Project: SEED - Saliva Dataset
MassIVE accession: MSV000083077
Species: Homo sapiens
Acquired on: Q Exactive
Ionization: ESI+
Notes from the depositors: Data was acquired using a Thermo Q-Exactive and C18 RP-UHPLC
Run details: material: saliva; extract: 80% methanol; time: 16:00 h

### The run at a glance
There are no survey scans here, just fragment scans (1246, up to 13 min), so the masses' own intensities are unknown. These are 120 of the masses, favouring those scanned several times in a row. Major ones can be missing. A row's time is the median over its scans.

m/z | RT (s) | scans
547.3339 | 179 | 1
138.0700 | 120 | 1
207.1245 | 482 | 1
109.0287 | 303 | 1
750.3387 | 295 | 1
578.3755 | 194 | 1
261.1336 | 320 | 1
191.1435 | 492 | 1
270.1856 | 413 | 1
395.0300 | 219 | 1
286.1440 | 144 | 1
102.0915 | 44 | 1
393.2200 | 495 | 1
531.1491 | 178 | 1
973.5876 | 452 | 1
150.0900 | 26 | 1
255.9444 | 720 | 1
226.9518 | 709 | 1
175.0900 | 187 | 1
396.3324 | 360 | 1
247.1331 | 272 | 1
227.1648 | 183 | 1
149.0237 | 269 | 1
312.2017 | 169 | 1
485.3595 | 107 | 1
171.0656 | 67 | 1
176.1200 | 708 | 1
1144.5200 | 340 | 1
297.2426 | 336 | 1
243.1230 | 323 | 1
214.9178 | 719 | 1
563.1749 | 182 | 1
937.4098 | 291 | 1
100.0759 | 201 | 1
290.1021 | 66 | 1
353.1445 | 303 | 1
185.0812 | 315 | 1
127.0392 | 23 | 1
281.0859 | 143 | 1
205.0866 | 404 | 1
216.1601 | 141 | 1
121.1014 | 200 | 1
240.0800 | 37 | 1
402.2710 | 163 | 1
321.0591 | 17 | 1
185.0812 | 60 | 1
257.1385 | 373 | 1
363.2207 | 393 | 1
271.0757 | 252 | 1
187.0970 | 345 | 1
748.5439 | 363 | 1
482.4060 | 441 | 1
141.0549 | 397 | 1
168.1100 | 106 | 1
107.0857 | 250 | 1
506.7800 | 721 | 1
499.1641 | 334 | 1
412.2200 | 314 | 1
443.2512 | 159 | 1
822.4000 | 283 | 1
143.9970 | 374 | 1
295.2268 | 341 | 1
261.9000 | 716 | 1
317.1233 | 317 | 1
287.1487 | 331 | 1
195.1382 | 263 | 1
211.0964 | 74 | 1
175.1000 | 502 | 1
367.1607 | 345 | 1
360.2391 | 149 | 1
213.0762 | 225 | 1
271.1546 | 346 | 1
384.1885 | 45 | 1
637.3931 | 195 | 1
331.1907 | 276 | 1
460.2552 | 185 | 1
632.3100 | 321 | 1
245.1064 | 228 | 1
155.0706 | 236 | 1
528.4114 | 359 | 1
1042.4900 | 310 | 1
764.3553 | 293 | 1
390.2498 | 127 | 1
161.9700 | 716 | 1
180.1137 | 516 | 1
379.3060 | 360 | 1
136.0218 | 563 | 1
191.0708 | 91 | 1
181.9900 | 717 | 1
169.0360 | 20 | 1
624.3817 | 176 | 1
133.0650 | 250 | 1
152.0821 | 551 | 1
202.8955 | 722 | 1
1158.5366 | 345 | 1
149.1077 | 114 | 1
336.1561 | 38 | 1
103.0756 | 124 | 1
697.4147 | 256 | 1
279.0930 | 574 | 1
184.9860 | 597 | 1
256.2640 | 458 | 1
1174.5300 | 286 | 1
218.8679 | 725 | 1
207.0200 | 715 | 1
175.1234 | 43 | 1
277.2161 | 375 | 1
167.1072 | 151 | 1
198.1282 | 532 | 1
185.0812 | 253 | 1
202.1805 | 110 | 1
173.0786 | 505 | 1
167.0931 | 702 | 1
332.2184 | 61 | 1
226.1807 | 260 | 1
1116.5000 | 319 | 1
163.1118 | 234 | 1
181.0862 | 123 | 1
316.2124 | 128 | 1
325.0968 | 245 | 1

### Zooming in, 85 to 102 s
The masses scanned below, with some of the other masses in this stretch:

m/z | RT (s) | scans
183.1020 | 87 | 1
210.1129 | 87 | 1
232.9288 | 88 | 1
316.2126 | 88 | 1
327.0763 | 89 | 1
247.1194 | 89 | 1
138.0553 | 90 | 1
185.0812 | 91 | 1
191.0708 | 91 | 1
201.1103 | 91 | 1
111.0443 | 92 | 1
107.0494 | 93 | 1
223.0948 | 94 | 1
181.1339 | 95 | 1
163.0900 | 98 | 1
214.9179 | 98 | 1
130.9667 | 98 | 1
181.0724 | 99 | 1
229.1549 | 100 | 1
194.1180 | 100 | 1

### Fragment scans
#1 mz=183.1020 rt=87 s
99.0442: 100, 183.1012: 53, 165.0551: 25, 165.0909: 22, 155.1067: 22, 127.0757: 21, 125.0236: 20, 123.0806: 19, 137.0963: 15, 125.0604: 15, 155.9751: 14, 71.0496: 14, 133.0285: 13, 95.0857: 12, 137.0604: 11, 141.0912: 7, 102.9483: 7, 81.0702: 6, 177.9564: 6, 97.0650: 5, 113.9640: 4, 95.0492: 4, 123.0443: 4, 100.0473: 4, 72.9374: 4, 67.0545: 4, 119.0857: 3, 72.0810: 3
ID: C10H15O3+; most likely C10H14O3 as [M+H]+. No structure assigned. Confidence 0.84.
Peak formulas, by exact mass: 71.0496 C4H7O+ loss of C6H8O2; 81.0702 C6H9+ loss of C4H6O3; 95.0492 C6H7O+ loss of C4H8O2; 95.0857 C7H11+ loss of C3H4O3; 97.0650 C6H9O+ loss of C4H6O2; 99.0442 C5H7O2+ loss of C5H8O; 123.0806 C8H11O+ loss of C2H4O2; 125.0236 C6H5O3+ loss of C4H10; 125.0604 C7H9O2+ loss of C3H6O; 127.0757 C7H11O2+ loss of C3H4O; 137.0604 C8H9O2+ loss of C2H6O; 137.0963 C9H13O+ loss of CH2O2; 141.0912 C8H13O2+ loss of C2H2O; 155.1067 C9H15O2+ loss of CO; 165.0909 C10H13O2+ loss of H2O; 183.1012 C10H15O3+ (precursor)

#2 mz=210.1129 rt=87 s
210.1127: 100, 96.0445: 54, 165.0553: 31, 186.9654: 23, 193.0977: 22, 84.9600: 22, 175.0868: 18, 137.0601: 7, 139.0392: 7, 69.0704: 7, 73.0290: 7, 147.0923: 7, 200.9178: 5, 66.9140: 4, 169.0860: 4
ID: Tentative composition C11H16NO3+. Confidence 0.76.
Peak formulas, by exact mass: 69.0704 C5H9+ loss of C6H7NO3; 73.0290 C3H5O2+ loss of C8H11NO; 96.0445 C5H6NO+ loss of C6H10O2; 137.0601 C8H9O2+ loss of C3H7NO; 139.0392 C7H7O3+ loss of C4H9N; 165.0553 C9H9O3+ loss of C2H7N; 169.0860 C9H13O3+ loss of C2H3N; 210.1127 C11H16NO3+ (precursor)

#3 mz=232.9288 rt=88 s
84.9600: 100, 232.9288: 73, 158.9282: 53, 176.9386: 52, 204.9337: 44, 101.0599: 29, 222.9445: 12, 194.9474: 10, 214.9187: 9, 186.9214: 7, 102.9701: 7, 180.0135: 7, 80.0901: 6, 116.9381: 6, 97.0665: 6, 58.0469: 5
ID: Likely inorganic or metal-containing ion. Confidence 0.80.

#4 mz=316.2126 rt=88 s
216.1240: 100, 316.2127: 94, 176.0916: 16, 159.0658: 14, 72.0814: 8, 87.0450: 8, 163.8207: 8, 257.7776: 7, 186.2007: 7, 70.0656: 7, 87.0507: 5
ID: [M+H]+ of C16H29NO5; best candidate, uncertain: COC(=O)CCC(=O)OCCN1C(C)(C)CC(O)CC1(C)C. Confidence 0.61.
Peak formulas, by exact mass: 70.0656 C4H8N+; 72.0814 C4H10N+; 87.0450 C4H7O2+; 159.0658 C7H11O4+ loss of C9H19NO; 176.0916 C7H14NO4+ loss of C9H16O; 216.1240 C10H18NO4+ loss of C6H12O; 316.2127 C16H30NO5+ (precursor)
Possible structures for C16H29NO5 [M+H]+ (probability): COC(=O)CCC(=O)OCCN1C(C)(C)CC(O)CC1(C)C: 0.61; C=C(CC(=O)OC)OOCCN1C(C)(C)CC(O)CC1(C)C: 0.06; COC(=O)CCC(=O)OCCN1C(C)(C)CCC(O)C1(C)C: 0.03; not listed: 0.30

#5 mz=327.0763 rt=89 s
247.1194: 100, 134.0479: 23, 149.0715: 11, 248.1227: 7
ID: Tentative composition C12H15N4O5S+. Confidence 0.68.
Peak formulas, by exact mass: 134.0479 C7H6N2O+•; 149.0715 C8H9N2O+ loss of C4H6N2O4S; 247.1194 C12H15N4O2+ loss of SO3

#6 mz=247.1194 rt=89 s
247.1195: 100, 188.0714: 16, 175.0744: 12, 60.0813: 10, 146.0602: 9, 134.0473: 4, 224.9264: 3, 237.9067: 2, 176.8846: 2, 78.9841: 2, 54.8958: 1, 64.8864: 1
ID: Tentative composition C12H15N4O2+. This scan alone may not settle the call. Confidence 0.81.
Peak formulas, by exact mass: 60.0813 C3H10N+ loss of C9H5N3O2; 134.0473 C7H6N2O+•; 146.0602 C9H8NO+ loss of C3H7N3O; 175.0744 C9H9N3O+•; 188.0714 C11H10NO2+ loss of CH5N3; 247.1195 C12H15N4O2+ (precursor)

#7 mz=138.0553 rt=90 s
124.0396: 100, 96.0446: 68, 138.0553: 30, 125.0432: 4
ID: The ion is C7H8NO2+. Confidence 1.00. Class: Pyridines and derivatives.
Peak formulas, by exact mass: 96.0446 C5H6NO+ loss of C2H2O; 124.0396 C6H6NO2+ loss of CH2; 138.0553 C7H8NO2+ (precursor)

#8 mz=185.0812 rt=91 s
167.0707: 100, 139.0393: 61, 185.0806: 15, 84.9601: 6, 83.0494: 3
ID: C9H13O4+; most likely C9H12O4 as [M+H]+. No structure assigned. Confidence 0.99.
Peak formulas, by exact mass: 139.0393 C7H7O3+ loss of C2H6O; 167.0707 C9H11O3+ loss of H2O; 185.0806 C9H13O4+ (precursor)
Possible structures for C9H12O4 [M+H]+ (probability): 3-hydroxy-2-(3-hydroxypropyl)-6-methylpyran-4-one, Cc1cc(=O)c(O)c(CCCO)o1: 0.11; 3-hydroxy-2-(2-hydroxypropyl)-6-methylpyran-4-one, Cc1cc(=O)c(O)c(CC(C)O)o1: 0.11; Cc1cc(O)c(CC(C)O)c(=O)o1 (in silico): 0.06; not listed: 0.72

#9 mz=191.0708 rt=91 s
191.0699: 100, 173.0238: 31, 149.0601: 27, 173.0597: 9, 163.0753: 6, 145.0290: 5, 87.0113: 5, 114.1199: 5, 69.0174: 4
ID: Tentative composition C11H11O3+. Confidence 0.74.
Peak formulas, by exact mass: 145.0290 C9H5O2+ loss of C2H6O; 149.0601 C9H9O2+ loss of C2H2O; 163.0753 C10H11O2+ loss of CO; 173.0597 C11H9O2+ loss of H2O; 191.0699 C11H11O3+ (precursor)
Possible structures for C11H10O3 [M+H]+ (probability): 1-(5-hydroxy-2H-chromen-6-yl)ethanone, CC(=O)c1ccc2c(c1O)C=CCO2: 0.27; 2,3,7,8-tetrahydrocyclopenta[h][1,4]benzodioxin-9-one, O=C1CCc2ccc3c(c21)OCCO3: 0.06; 6-ethylchromene-2,4-dione, CCc1ccc2c(c1)C(=O)CC(=O)O2: 0.04; not listed: 0.63

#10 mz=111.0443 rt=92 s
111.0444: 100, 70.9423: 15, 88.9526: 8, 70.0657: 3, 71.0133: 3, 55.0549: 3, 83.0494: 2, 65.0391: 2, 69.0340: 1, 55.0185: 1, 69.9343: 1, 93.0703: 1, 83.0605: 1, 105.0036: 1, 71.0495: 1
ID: Precursor loses CO to 83.0494, CH2O2 to 65.0391. By mass alone: 83.0494 C5H7O+, 71.0133 C3H3O2+, 69.0340 C4H5O+, 65.0391 C5H5+, 55.0549 C4H7+, 55.0185 C3H3O+.

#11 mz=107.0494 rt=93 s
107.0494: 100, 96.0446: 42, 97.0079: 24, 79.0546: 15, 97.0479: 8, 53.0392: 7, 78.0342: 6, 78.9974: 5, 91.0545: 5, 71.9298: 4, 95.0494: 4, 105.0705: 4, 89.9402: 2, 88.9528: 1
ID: The ion is C7H7O+.

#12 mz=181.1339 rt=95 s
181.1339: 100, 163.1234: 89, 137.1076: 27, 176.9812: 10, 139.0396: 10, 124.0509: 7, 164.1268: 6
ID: C10H17N2O+; most likely C10H16N2O as [M+H]+. No structure assigned. This scan alone may not settle the call. Confidence 0.75.
Peak formulas, by exact mass: 137.1076 C8H13N2+ loss of C2H4O; 163.1234 C10H15N2+ loss of H2O; 181.1339 C10H17N2O+ (precursor)
Possible structures for C10H16N2O [M+H]+ (probability): NCCCCCn1cccc1C=O (in silico): 0.17; not listed: 0.83

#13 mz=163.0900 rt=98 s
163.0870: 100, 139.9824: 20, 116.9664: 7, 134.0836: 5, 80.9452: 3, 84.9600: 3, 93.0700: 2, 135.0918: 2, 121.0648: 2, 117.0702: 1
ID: Unassigned.

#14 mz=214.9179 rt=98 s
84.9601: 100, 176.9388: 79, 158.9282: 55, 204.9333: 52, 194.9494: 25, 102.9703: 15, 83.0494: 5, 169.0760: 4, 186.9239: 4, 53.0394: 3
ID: Likely inorganic or metal-containing ion. Confidence 0.80.

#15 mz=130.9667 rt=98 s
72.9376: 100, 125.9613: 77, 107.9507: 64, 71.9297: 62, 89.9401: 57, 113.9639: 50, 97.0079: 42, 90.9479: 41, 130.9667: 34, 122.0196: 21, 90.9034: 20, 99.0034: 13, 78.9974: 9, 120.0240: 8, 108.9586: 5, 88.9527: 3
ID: Probably not a sample metabolite as such: iron adduct ion, FeC2H5NO2+. Confidence 0.97.

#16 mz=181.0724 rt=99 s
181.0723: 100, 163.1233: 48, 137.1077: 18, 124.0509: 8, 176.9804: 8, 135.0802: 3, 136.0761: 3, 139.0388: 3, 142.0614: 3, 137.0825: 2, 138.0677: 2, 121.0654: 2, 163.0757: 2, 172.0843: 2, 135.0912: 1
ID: C7H9N4O2+; most likely C7H8N4O2 as [M+H]+. No structure assigned.

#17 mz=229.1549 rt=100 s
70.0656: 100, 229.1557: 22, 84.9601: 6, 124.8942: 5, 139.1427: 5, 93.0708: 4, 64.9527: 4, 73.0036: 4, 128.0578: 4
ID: C11H21N2O3+; most likely C11H20N2O3 as [M+H]+. No structure assigned. This scan alone may not settle the call. Confidence 0.74.
Peak formulas, by exact mass: 70.0656 C4H8N+ loss of C7H13NO3; 93.0708 C7H9+ loss of C4H12N2O3; 229.1557 C11H21N2O3+ (precursor)
Possible structures for C11H20N2O3 [M+H]+ (probability): Pro-ile, CCC(C)C(NC(=O)C1CCCN1)C(=O)O: 0.22; not listed: 0.78

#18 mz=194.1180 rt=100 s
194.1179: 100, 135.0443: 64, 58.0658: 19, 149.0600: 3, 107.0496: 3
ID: [M]+ of C11H16NO2; best candidate, uncertain: (4-carboxyphenyl)methyl-trimethylazanium, C[N+](C)(C)Cc1ccc(C(=O)O)cc1. Confidence 0.58.
Peak formulas, by exact mass: 58.0658 C3H8N+ loss of C8H8O2; 107.0496 C7H7O+ loss of C4H9NO; 135.0443 C8H7O2+ loss of C3H9N; 149.0600 C9H9O2+ loss of C2H7N; 194.1179 C11H16NO2+ (precursor)
Possible structures for C11H16NO2 [M]+ (probability): (4-carboxyphenyl)methyl-trimethylazanium, C[N+](C)(C)Cc1ccc(C(=O)O)cc1: 0.58; (3-carboxyphenyl)methyl-trimethylazanium, C[N+](C)(C)Cc1cccc(C(=O)O)c1: 0.06; not listed: 0.36

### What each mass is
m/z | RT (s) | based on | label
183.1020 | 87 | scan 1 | probably C10H14O3 [M+H]+
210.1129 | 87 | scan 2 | tentatively C11H16NO3+
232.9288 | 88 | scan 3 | probably an inorganic or metal-containing ion
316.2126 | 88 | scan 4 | tentatively COC(=O)CCC(=O)OCCN1C(C)(C)CC(O)CC1(C)C, C16H29NO5 [M+H]+, usually a lab contaminant
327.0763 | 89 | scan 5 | tentatively C12H15N4O5S+
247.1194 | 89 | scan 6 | tentatively C12H15N4O2+
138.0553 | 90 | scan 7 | C7H8NO2+
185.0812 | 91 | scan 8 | probably C9H12O4 [M+H]+
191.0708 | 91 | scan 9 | tentatively C11H11O3+
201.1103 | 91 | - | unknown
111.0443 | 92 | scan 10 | unknown
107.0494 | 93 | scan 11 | probably C7H7O+
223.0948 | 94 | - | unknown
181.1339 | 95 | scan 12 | probably C10H16N2O [M+H]+
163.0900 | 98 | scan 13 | unknown
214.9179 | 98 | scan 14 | probably an inorganic or metal-containing ion
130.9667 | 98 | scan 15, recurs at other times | probably an iron adduct ion (perhaps background, or a peak's tail)
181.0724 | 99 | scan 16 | probably C7H8N4O2 [M+H]+
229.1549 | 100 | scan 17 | probably C11H20N2O3 [M+H]+
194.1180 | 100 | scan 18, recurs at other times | tentatively (4-carboxyphenyl)methyl-trimethylazanium, C11H16NO2 [M]+, usually a lab contaminant (perhaps background, or a peak's tail)